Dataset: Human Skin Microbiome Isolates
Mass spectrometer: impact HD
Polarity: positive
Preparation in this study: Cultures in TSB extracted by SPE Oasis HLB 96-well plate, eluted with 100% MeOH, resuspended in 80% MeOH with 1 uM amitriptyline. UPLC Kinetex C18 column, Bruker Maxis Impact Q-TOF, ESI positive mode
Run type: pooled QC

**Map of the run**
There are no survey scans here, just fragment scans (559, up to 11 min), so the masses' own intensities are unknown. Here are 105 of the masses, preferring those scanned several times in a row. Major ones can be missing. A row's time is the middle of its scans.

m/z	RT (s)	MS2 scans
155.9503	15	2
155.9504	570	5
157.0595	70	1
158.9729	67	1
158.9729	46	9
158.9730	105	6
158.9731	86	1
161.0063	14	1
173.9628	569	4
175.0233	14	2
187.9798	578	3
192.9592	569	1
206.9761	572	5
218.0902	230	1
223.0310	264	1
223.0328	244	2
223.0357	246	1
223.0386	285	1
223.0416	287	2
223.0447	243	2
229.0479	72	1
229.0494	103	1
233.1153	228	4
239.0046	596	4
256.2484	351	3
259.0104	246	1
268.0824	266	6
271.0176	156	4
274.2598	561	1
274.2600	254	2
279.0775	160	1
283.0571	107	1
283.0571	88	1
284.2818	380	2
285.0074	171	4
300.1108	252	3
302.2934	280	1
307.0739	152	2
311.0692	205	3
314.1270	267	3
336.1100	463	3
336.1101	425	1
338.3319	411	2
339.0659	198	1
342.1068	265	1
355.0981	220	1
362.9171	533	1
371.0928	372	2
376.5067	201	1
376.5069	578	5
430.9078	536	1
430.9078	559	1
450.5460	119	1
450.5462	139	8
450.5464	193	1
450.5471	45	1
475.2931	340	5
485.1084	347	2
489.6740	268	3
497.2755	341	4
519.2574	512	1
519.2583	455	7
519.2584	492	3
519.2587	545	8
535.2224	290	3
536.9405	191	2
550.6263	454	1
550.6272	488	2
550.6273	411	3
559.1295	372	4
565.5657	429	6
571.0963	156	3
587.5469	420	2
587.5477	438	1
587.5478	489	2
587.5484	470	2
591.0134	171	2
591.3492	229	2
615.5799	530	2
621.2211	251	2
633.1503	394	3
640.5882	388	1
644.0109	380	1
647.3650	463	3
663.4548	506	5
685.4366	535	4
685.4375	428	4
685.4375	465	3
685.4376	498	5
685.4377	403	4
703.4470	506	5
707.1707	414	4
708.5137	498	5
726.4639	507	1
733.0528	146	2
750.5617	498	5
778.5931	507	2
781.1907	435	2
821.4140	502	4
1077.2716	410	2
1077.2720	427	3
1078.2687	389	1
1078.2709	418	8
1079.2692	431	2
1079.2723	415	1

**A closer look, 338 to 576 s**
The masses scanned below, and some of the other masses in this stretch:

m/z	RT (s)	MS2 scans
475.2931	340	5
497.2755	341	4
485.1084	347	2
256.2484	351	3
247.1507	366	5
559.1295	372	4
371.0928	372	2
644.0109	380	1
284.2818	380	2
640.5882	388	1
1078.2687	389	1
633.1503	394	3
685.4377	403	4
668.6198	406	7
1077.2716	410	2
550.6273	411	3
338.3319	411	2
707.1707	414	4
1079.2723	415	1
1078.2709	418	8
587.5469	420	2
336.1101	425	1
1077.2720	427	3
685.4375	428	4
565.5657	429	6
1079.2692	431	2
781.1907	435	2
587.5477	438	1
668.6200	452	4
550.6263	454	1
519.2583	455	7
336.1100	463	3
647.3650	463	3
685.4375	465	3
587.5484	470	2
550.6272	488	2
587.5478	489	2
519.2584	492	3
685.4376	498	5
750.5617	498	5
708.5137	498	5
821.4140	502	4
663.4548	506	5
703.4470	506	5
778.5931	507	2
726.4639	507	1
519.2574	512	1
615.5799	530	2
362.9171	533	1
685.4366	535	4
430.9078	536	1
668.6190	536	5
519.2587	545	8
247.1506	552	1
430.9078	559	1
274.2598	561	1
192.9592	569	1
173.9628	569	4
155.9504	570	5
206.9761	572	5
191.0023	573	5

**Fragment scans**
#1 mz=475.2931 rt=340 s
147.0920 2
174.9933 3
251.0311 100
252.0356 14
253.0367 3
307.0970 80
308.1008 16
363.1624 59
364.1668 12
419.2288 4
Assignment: Best ion formula, uncertain: C26H35N8O+. This ion alone may not settle the call. Much of the strong signal is not assigned to this ion.

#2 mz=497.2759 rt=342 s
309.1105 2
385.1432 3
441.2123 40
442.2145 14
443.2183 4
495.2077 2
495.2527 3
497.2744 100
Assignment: Best ion formula, uncertain: C26H34N8NaO+. This scan alone may not settle the call.
Assigned peaks: 497.2744 C26H34N8NaO+ precursor; 441.2123 C22H26N8NaO+; 309.1105 C18H14N4Na+

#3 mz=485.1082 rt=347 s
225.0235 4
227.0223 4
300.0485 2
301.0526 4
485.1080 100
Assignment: Likely siloxane background ion. This scan alone may not settle the call.

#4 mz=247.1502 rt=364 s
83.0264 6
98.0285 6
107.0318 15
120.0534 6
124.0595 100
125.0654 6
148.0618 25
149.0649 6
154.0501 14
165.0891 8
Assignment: Not annotated.

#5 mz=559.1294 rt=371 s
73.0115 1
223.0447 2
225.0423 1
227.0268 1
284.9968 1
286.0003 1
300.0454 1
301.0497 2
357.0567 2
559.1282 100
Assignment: Best ion formula, uncertain: C26H25ClN6NaO3S+. This scan alone may not settle the call.
Assigned peaks: 559.1282 C26H25ClN6NaO3S+ precursor; 286.0003 C9H5N5NaO3S+; 73.0115 C3H5S+
Ranked candidates for C26H25ClN6O3S [M+Na]+: N#CCCN(C1CCCC1)S(=O)(=O)c1ccc(Nc2ncc3c(n2)-c2ccc(Cl)cc2NC(=O)C3)cc1 (0.08); [C-]#[N+]CCN(C1CCCC1)S(=O)(=O)c1ccc(Nc2ncc3c(n2)-c2ccc(Cl)cc2NC(=O)C3)cc1 (0.03); not listed (0.89)

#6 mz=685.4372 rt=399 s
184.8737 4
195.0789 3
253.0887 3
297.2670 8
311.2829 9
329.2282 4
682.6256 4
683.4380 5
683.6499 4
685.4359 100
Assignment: Best ion formula, uncertain: C42H63NaO4P+. This scan alone may not settle the call.

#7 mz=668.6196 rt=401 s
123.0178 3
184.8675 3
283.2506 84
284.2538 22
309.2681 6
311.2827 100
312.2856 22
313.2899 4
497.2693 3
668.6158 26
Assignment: Ranked ion formulas (unconfirmed): C41H82NO5+, score 0.65. If right, neutral C41H78O5, [M+NH4]+.

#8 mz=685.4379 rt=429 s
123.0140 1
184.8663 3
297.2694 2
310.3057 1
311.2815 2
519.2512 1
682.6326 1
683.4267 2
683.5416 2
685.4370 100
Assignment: Best ion formula, uncertain: C37H67O7P2+. This scan alone may not settle the call.

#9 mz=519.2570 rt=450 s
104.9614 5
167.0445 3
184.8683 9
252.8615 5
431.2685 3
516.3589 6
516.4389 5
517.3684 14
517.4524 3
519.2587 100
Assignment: Best ion formula, uncertain: C27H34F3N4O3+. This scan alone may not settle the call.

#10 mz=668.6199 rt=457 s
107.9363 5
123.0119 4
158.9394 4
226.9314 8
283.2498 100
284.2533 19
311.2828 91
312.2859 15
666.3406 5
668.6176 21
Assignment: Best ion formula, uncertain: C41H82NO5+. This spectrum alone may not be enough to confirm it.

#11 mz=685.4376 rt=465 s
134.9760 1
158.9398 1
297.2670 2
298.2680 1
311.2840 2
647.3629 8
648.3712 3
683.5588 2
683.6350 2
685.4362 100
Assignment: Best ion formula, uncertain: C42H63NaO4P+. This ion alone may not settle the call.

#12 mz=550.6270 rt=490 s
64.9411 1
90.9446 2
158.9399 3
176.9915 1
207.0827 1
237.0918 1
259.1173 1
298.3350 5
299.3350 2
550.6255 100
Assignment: Likely inorganic or metal-containing ion. This scan alone may not settle the call.

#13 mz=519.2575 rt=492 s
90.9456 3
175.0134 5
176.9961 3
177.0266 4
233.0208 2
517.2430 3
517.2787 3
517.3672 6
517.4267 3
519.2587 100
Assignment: Best ion formula, uncertain: C27H34F3N4O3+. This scan alone may not settle the call.

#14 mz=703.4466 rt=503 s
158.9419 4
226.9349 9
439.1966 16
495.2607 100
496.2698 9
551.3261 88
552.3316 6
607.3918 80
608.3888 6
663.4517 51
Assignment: Best ion formula, uncertain: C42H65NaO5P+.
Assigned peaks: 607.3918 C38H56O4P+; 551.3261 C32H49NaO4P+

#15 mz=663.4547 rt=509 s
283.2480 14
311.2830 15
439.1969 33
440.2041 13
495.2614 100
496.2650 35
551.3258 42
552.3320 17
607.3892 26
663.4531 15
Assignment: The ion is C42H64O4P+. This scan alone may not settle the call.

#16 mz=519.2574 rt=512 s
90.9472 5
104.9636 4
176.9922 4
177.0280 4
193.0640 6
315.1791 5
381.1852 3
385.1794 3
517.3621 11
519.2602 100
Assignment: Best ion formula, uncertain: C27H34F3N4O3+. This scan alone may not settle the call.

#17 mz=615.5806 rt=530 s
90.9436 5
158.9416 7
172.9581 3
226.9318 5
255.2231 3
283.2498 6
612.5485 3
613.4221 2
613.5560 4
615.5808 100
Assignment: Likely inorganic or metal-containing ion.

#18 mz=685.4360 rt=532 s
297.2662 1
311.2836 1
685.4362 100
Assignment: Likely Tris(2,4-di-tert-butylphenyl)phosphate, CC(C)(C)c1ccc(OP(=O)(Oc2ccc(C(C)(C)C)cc2C(C)(C)C)Oc2ccc(C(C)(C)C)cc2C(C)(C)C)c(C(C)(C)C)c1 (C42H63O4P, [M+Na]+). Class: Organic phosphoric acids and derivatives. This ion alone may not settle the call.

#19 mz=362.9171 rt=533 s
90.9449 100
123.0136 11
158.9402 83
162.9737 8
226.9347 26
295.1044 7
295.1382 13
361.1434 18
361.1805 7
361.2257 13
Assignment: Likely inorganic or metal-containing ion.

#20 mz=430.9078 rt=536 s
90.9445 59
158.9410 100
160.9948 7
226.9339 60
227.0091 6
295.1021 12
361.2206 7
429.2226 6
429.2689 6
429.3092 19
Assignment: Likely inorganic or metal-containing ion.

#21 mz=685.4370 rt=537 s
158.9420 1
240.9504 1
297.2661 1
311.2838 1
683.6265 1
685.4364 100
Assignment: Best ion formula, uncertain: C42H63NaO4P+. This ion alone may not settle the call.

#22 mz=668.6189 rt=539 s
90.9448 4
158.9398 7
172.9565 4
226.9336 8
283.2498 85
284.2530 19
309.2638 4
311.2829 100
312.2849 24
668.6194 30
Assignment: Ranked ion formulas (unconfirmed): C41H82NO5+, score 0.20.

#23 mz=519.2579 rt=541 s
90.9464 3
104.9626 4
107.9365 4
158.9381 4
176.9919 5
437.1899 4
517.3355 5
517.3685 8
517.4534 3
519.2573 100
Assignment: Best ion formula, uncertain: C27H34F3N4O3+. This scan alone may not settle the call.

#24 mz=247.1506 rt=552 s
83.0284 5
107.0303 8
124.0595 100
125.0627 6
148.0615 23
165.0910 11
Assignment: No confident match or formula.

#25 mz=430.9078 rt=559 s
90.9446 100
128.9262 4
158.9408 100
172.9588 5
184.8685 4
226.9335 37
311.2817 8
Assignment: Likely inorganic or metal-containing ion.

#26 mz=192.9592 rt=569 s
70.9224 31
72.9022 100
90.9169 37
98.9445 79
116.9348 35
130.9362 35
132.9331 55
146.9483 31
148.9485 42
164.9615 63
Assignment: Likely inorganic or metal-containing ion.

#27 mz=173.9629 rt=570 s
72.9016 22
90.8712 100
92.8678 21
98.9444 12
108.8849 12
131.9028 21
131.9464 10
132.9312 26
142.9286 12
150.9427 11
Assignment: Likely inorganic or metal-containing ion.

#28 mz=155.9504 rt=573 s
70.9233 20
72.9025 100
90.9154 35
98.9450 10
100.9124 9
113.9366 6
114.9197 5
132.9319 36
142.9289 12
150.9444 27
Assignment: Likely inorganic or metal-containing ion.

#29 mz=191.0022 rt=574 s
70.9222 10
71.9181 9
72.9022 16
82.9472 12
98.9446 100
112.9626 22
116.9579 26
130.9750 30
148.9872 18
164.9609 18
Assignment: Likely inorganic or metal-containing ion.

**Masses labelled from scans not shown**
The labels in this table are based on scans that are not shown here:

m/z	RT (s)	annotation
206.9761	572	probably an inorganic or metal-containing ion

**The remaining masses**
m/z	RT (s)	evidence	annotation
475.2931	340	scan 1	tentatively C26H35N8O+ (the spectrum may be mixed)
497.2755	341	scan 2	tentatively C26H34N8NaO+
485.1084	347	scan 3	probably a siloxane background ion
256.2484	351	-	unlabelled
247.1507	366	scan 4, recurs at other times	unlabelled (perhaps background, or a peak's tail)
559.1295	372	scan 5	tentatively C26H25ClN6NaO3S+
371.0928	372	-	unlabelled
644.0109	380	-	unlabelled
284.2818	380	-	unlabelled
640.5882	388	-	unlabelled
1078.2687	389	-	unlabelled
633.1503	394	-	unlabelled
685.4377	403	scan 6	tentatively C42H63NaO4P+
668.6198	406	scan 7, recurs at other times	unlabelled (perhaps background, or a peak's tail)
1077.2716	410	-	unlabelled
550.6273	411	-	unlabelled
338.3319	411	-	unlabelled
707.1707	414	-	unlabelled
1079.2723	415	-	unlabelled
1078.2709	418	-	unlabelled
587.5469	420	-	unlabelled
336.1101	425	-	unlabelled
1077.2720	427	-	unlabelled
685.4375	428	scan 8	tentatively C37H67O7P2+
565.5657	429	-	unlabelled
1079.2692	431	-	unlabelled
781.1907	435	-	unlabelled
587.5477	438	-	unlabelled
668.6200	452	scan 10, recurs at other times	tentatively C41H82NO5+ (perhaps background, or a peak's tail)
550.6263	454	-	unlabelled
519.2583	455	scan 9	tentatively C27H34F3N4O3+
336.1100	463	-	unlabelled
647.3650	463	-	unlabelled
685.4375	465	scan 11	tentatively C42H63NaO4P+
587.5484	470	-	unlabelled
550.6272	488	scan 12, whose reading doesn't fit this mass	unlabelled
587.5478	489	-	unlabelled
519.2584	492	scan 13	tentatively C27H34F3N4O3+
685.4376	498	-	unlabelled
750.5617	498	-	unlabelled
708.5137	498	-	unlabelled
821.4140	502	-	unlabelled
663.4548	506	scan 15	probably C42H64O4P+
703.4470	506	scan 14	tentatively C42H65NaO5P+
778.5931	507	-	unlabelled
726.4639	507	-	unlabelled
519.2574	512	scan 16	tentatively C27H34F3N4O3+
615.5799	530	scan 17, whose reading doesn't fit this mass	unlabelled
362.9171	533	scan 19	probably an inorganic or metal-containing ion
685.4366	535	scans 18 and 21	likely Tris(2,4-di-tert-butylphenyl)phosphate, C42H63O4P [M+Na]+, usually a lab contaminant
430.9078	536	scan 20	probably an inorganic or metal-containing ion
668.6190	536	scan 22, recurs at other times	unlabelled (perhaps background, or a peak's tail)
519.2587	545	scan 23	tentatively C27H34F3N4O3+
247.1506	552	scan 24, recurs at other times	unlabelled (perhaps background, or a peak's tail)
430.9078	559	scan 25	probably an inorganic or metal-containing ion
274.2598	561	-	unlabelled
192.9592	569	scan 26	probably an inorganic or metal-containing ion
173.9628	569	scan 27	probably an inorganic or metal-containing ion
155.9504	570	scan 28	probably an inorganic or metal-containing ion
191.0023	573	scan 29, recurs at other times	probably an inorganic or metal-containing ion (perhaps background, or a peak's tail)